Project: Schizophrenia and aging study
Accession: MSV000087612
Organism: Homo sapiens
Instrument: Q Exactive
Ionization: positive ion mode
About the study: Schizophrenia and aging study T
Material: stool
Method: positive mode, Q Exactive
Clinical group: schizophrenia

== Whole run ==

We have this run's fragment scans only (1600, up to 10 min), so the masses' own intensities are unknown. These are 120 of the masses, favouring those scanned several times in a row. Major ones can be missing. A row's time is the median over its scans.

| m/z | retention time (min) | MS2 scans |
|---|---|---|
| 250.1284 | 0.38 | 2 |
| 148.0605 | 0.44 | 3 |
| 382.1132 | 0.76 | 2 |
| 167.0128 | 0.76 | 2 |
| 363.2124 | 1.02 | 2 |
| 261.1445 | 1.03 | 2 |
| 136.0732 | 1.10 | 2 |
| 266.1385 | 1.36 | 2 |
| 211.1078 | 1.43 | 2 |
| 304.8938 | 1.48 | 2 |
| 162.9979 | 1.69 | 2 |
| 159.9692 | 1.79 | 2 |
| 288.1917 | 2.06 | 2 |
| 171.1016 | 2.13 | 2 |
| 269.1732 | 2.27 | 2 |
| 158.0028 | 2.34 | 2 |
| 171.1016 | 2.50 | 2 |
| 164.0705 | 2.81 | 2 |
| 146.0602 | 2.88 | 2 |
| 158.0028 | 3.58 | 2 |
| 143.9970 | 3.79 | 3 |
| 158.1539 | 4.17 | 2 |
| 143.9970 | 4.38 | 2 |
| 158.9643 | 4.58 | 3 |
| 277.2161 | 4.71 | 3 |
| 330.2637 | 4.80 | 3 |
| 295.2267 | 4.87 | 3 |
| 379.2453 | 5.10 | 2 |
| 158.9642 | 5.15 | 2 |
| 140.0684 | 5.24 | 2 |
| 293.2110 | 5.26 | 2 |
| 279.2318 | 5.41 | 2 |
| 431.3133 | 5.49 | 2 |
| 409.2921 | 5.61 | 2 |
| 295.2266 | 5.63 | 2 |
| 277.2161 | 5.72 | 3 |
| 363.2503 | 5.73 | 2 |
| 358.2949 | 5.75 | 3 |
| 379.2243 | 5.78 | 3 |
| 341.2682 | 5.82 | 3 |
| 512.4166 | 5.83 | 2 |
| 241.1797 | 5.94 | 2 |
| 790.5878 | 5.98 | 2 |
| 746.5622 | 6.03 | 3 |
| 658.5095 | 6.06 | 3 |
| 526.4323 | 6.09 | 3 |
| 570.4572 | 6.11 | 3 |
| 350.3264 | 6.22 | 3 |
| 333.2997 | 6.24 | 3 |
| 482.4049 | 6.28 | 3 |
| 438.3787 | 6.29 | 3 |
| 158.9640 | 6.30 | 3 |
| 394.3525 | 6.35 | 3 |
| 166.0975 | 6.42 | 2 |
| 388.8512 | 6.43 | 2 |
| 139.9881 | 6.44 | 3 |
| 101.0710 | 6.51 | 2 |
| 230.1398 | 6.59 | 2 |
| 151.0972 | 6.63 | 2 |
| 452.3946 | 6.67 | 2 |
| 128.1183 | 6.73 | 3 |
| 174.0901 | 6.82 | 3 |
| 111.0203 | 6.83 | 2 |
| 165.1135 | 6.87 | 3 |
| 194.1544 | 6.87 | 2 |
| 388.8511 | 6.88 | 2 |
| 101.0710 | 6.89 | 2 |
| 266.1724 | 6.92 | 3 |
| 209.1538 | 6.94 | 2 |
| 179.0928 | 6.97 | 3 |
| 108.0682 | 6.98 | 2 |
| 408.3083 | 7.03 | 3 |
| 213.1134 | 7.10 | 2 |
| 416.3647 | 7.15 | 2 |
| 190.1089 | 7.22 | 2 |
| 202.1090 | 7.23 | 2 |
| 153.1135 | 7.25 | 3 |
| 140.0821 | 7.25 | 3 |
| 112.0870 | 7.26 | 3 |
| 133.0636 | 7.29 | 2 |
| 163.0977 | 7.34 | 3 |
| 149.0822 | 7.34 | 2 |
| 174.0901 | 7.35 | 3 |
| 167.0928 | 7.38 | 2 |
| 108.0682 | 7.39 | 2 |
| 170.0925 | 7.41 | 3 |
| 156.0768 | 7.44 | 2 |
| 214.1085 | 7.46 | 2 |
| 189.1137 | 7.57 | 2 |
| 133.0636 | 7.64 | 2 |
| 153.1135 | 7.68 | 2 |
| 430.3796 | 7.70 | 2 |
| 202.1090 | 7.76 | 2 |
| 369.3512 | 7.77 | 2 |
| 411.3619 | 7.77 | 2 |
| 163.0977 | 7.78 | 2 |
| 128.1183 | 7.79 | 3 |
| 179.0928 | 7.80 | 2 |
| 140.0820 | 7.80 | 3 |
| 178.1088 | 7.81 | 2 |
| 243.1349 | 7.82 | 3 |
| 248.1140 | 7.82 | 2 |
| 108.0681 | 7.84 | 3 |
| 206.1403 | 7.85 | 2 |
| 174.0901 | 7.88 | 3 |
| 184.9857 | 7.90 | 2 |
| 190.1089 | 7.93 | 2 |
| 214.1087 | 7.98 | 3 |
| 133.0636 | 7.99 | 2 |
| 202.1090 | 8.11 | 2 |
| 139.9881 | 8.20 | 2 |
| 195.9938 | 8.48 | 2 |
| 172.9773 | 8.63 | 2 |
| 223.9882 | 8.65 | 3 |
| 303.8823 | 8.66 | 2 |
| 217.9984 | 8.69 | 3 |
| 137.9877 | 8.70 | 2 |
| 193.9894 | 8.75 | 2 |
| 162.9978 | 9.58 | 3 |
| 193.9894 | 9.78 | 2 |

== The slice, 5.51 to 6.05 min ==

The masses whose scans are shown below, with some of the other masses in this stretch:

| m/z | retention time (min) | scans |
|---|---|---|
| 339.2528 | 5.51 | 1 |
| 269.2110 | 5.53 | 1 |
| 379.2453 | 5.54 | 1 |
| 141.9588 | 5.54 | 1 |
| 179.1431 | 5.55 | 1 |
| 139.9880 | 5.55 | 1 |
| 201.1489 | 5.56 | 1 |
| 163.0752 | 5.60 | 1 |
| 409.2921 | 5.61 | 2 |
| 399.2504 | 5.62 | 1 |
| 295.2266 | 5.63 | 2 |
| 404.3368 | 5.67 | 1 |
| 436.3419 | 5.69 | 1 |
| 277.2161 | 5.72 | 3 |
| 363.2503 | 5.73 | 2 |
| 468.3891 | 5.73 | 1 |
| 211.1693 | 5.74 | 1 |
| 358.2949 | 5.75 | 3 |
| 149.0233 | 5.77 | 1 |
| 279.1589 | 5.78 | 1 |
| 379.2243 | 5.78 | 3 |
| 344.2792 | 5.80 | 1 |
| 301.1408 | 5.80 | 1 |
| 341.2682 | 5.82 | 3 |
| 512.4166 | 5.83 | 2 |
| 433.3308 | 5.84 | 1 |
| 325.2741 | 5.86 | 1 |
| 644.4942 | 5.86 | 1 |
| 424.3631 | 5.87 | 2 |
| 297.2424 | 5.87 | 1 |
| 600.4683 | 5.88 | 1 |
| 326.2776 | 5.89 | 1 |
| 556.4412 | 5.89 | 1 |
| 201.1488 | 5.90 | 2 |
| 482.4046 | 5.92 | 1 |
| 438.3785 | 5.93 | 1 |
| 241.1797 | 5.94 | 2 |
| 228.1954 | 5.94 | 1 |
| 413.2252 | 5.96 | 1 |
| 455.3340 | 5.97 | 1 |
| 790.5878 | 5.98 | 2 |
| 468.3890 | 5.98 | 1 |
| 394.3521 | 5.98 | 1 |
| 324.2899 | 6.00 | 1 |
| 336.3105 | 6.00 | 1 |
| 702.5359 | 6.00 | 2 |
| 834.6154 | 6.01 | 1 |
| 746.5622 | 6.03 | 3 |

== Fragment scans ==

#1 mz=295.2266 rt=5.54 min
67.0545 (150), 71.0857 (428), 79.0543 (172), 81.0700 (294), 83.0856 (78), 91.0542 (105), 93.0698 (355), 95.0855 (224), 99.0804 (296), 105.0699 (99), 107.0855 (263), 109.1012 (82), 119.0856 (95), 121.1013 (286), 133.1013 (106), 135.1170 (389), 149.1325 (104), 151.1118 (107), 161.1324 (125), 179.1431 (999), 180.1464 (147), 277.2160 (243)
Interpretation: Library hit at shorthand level: FA 18:3;O | C18H30O3 | [M+H]+.

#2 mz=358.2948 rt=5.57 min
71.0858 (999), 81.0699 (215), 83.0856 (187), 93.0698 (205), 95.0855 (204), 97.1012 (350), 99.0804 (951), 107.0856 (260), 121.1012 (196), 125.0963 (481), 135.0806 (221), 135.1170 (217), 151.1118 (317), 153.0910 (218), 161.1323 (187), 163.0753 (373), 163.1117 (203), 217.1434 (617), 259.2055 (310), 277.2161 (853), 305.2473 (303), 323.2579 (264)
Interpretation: Composition C20H40NO4+; not identified further. Likely class: Fatty Acyls.

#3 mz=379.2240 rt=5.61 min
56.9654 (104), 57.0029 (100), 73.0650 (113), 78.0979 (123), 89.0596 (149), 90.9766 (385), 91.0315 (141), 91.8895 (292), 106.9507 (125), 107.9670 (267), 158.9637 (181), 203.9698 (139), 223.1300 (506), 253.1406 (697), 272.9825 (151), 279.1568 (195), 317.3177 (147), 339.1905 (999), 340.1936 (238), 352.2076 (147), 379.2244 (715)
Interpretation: Ion formula probably C20H36KO4+. Another ion of the same compound would help confirm this.

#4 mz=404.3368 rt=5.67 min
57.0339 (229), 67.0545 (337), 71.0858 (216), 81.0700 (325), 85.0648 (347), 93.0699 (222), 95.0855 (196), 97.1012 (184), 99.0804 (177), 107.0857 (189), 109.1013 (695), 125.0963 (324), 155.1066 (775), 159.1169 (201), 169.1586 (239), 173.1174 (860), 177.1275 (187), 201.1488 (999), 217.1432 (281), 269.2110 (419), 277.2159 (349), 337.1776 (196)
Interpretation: C22H46NO5+; most likely C22H42O5 as [M+NH4]+. No structure assigned.

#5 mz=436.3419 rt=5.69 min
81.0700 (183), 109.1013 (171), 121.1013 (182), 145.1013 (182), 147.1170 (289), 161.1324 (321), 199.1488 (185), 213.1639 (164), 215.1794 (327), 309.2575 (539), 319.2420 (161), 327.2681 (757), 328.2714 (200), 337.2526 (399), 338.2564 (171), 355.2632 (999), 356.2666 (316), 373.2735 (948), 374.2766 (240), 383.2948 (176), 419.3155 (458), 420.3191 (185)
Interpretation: C26H46NO4+; most likely C26H42O4 as [M+NH4]+. No structure assigned. Likely class: Steroids and steroid derivatives.
Chance of each structure for C26H42O4 [M+NH4]+: 13% CCOC(=O)CCC(C)C1CCC2C3CCC4CC(O)CCC4(C)C3CC(=O)C12C (in silico); 5% COC(=O)CCC(C)C1CCC2C3CCC4CC(OC)CCC4(C)C3CC(=O)C12C; 3% CC(=O)OC1CCC2(C)C(CCC3C2CCC2(C)C(C(C)CCC(=O)O)CCC32)C1; 79% none of these

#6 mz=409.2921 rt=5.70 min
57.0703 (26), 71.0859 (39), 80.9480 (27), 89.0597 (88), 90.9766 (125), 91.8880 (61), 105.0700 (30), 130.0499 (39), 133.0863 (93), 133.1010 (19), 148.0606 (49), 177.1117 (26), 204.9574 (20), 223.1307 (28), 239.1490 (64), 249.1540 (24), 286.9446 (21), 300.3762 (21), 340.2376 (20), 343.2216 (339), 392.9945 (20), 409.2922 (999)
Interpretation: Comes out with scan 4, and the two masses fit one molecule, C22H42O5, as [M+NH4]+ there and [M+Na]+ here. The ion is then C22H42NaO5+.

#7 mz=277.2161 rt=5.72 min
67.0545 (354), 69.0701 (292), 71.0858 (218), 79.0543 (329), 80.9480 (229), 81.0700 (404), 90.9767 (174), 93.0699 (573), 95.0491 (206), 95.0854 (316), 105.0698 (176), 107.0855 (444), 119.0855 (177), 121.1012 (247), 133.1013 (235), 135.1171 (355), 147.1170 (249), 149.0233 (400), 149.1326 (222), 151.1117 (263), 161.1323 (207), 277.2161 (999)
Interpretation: Composition C18H29O2+; not identified further.

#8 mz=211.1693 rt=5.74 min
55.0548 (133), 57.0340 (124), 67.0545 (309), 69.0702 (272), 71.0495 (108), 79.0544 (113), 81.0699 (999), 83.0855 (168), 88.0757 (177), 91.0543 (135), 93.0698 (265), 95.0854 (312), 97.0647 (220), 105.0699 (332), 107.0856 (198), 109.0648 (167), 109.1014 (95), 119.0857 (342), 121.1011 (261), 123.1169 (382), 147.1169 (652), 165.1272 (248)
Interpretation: Ion formula probably C13H23O2+. Another ion of the same compound would help confirm this.

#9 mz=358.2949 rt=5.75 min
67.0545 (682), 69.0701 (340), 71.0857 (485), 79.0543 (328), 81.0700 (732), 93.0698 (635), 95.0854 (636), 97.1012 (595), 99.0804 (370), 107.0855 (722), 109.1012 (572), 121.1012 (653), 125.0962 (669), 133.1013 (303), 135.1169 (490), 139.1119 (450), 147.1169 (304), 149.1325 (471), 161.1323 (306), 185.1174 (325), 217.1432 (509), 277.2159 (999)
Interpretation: Composition C20H40NO4+; not identified further.

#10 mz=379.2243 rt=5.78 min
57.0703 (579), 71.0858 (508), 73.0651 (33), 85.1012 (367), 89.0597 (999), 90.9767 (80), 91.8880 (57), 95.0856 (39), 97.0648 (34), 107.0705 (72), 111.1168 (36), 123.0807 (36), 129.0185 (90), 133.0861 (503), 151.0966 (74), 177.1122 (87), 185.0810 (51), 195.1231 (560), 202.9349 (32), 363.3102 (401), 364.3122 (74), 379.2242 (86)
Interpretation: Composition C20H36KO4+; not identified further. Another ion of the same compound would help confirm this.

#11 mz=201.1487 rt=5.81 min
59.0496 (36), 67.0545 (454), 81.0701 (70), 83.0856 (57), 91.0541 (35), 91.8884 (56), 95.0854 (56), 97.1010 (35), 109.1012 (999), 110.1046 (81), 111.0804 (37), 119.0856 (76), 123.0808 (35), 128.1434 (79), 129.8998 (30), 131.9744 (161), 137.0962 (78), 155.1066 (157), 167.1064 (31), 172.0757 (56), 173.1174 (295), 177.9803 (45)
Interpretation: C11H21O3+; most likely C11H20O3 as [M+H]+. No structure assigned.
Chance of each structure for C11H20O3 [M+H]+: 15% Ethyl 9-oxononanoate, CCOC(=O)CCCCCCCC=O; 85% none of these

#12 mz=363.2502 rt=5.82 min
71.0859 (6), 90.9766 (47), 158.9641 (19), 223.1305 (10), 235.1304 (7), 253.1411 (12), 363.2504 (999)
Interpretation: Composition C20H36NaO4+; not identified further. Another ion of the same compound would help confirm this.

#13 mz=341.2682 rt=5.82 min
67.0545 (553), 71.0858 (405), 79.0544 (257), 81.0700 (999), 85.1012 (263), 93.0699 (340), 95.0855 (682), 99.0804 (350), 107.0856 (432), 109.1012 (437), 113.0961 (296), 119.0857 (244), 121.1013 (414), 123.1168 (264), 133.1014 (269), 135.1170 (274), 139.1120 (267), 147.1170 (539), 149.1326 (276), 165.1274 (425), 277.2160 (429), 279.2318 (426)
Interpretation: Level 3: related to FA 18:1;O2, with +C2H2 (+26.0157 Da). Ion C20H37O4+, neutral C20H36O4. Reads as C2H2 more (two carbons and a double bond). The formula is firmer than the structure.

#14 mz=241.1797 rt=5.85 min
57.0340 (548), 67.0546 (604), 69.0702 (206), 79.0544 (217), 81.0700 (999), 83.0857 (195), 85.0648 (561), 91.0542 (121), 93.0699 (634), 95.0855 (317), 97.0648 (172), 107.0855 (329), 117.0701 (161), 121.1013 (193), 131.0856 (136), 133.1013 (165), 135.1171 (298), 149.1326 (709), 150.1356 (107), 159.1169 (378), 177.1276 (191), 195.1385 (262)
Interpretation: A weak lead: FA 12:2;O ethyl ester, C14H24O3, [M+H]+.

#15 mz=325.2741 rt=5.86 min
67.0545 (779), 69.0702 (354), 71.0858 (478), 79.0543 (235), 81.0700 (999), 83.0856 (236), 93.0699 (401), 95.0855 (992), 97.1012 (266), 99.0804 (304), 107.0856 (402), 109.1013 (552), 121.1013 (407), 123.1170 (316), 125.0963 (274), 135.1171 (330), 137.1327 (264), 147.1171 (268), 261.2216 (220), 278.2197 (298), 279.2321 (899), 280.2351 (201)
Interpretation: C20H37O3+; most likely C20H36O3 as [M+H]+. No structure assigned.

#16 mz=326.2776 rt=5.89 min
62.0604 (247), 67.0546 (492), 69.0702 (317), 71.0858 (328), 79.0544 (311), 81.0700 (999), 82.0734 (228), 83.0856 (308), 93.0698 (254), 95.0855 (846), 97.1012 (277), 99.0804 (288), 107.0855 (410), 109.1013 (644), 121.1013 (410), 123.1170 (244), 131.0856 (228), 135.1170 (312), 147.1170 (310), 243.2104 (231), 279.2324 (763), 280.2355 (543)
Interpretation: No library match. No confident formula. Mass differences fit C2H6O to 280.2355. Fragments with one fitting formula: 109.1013 C8H13+, 107.0855 C8H11+, 95.0855 C7H11+, 81.0700 C6H9+, 67.0546 C5H7+.

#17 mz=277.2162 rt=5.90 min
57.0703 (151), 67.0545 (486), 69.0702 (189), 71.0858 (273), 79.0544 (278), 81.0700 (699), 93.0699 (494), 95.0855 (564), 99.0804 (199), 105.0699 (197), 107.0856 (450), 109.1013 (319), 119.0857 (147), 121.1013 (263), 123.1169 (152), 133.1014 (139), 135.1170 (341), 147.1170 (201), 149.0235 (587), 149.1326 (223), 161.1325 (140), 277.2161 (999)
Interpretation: Composition C18H29O2+; not identified further.

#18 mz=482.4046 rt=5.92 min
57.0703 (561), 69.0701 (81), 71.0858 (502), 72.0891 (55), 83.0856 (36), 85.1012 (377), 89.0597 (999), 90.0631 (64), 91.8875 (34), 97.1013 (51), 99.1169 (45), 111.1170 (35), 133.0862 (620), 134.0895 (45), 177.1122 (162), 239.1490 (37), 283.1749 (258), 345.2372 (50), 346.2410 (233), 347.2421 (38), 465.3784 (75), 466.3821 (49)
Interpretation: C25H56NO7+; most likely C25H52O7 as [M+NH4]+. No structure assigned.

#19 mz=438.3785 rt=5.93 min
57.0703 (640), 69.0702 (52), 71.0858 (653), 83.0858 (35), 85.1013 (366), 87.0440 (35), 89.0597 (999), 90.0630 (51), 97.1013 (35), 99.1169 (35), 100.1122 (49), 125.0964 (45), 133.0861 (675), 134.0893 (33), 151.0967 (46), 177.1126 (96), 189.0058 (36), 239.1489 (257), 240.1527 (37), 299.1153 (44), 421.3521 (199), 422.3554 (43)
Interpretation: C23H52NO6+; most likely C23H48O6 as [M+NH4]+. No structure assigned.

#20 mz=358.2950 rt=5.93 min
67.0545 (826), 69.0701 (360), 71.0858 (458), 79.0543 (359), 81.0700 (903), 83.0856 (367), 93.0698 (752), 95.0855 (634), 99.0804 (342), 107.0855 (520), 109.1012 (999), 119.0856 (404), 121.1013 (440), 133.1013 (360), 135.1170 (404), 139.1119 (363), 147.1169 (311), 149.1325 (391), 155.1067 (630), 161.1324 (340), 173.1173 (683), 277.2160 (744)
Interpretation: Ion formula probably C20H40NO4+.

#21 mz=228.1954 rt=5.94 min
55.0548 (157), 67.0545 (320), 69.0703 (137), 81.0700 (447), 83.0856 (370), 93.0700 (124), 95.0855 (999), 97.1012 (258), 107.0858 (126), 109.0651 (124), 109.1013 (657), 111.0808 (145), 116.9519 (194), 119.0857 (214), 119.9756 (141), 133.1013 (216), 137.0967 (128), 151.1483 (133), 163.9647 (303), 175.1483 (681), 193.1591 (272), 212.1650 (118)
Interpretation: Composition C13H26NO2+; not identified further.

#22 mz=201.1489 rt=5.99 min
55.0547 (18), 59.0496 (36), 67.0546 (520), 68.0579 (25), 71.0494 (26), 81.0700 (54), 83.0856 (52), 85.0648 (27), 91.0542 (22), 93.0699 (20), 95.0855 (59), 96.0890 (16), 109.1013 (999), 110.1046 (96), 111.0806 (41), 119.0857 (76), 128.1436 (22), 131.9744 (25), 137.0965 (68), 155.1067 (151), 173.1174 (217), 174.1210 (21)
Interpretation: C11H21O3+; most likely C11H20O3 as [M+H]+. No structure assigned.
Chance of each structure for C11H20O3 [M+H]+: 15% Ethyl 9-oxononanoate, CCOC(=O)CCCCCCCC=O; 85% none of these

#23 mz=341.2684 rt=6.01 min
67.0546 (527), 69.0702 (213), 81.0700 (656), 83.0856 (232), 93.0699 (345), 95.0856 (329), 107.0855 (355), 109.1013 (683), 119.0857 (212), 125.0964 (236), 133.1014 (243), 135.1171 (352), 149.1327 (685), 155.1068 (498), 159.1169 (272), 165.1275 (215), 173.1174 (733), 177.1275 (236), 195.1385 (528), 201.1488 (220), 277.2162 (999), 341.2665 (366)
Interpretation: C20H37O4+; most likely C20H36O4 as [M+H]+. No structure assigned.

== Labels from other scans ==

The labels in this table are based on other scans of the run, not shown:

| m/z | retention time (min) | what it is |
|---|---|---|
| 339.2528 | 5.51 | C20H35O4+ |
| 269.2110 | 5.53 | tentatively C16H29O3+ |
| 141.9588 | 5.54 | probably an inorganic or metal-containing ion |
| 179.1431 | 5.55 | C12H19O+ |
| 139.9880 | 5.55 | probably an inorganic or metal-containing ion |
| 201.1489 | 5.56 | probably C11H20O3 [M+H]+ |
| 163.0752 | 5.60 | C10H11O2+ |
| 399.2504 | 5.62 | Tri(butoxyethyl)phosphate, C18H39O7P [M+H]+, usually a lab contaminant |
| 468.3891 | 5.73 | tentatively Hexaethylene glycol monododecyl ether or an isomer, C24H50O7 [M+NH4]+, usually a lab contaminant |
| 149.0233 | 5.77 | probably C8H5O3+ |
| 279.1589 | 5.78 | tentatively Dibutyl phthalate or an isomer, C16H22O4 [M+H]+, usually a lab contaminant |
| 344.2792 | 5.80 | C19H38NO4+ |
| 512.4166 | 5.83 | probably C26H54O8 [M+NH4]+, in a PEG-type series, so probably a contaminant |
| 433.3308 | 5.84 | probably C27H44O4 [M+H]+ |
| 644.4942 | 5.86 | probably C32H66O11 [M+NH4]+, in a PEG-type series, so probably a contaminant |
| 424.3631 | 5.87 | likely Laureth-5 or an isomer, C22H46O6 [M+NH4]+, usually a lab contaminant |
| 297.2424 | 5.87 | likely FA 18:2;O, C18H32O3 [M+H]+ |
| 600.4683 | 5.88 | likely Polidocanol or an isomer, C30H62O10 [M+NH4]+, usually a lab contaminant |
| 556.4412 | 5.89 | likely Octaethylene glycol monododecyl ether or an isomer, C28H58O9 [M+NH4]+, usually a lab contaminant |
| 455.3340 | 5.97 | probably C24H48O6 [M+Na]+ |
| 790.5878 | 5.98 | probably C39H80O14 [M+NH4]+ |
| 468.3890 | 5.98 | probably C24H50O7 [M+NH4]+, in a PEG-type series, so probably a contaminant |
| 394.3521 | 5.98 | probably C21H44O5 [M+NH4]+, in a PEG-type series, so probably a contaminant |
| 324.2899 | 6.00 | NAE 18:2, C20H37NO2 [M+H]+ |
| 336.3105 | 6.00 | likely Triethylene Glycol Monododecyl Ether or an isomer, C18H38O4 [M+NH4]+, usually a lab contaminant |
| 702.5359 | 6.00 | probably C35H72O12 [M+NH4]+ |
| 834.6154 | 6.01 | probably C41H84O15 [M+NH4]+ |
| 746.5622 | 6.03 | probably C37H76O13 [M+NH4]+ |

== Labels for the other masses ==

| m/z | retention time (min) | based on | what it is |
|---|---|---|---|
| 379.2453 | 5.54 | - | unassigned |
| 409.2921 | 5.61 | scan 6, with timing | probably [M+Na]+ of the molecule that gives 404.3368 (C22H42O5) |
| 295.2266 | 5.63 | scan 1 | putatively FA 18:3;O, C18H30O3 [M+H]+ |
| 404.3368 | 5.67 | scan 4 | probably C22H42O5 [M+NH4]+ |
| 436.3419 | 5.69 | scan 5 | probably C26H42O4 [M+NH4]+ |
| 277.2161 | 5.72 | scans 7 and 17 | C18H29O2+ |
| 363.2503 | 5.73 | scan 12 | probably C20H36NaO4+ |
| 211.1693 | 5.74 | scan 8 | tentatively C13H23O2+ |
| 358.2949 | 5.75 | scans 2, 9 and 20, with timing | probably [M+NH4]+ of the molecule that gives 341.2682 (C20H36O4) |
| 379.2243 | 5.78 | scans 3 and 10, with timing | probably [M+K]+ of the molecule that gives 341.2682 (C20H36O4) |
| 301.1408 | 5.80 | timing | probably [M+Na]+ of the molecule that gives 279.1589 (tentatively Dibutyl phthalate or an isomer), usually a lab contaminant |
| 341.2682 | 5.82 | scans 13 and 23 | probably C20H36O4 [M+H]+ |
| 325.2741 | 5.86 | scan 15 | probably C20H36O3 [M+H]+ |
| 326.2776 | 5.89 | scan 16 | unassigned |
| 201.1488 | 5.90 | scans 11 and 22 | probably C11H20O3 [M+H]+ |
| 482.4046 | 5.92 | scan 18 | probably C25H52O7 [M+NH4]+, in a PEG-type series, so probably a contaminant |
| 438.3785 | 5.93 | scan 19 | probably C23H48O6 [M+NH4]+, in a PEG-type series, so probably a contaminant |
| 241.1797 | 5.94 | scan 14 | tentatively FA 12:2;O ethyl ester, C14H24O3 [M+H]+ |
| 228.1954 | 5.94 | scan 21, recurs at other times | C13H26NO2+ (perhaps background, or a peak's tail) |
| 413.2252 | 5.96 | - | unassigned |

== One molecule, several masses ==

- At 5.67 min, 2 masses probably come from one molecule, C22H42O5: 404.3368 [M+NH4]+ and 409.2921 [M+Na]+.
- At 5.78 min, 2 masses probably come from one molecule, tentatively Dibutyl phthalate or an isomer (C16H22O4), usually a lab contaminant: 279.1589 [M+H]+ and 301.1408 [M+Na]+.
- At 5.82 min, 3 masses probably come from one molecule, C20H36O4: 341.2682 [M+H]+, 358.2949 [M+NH4]+ and 379.2243 [M+K]+.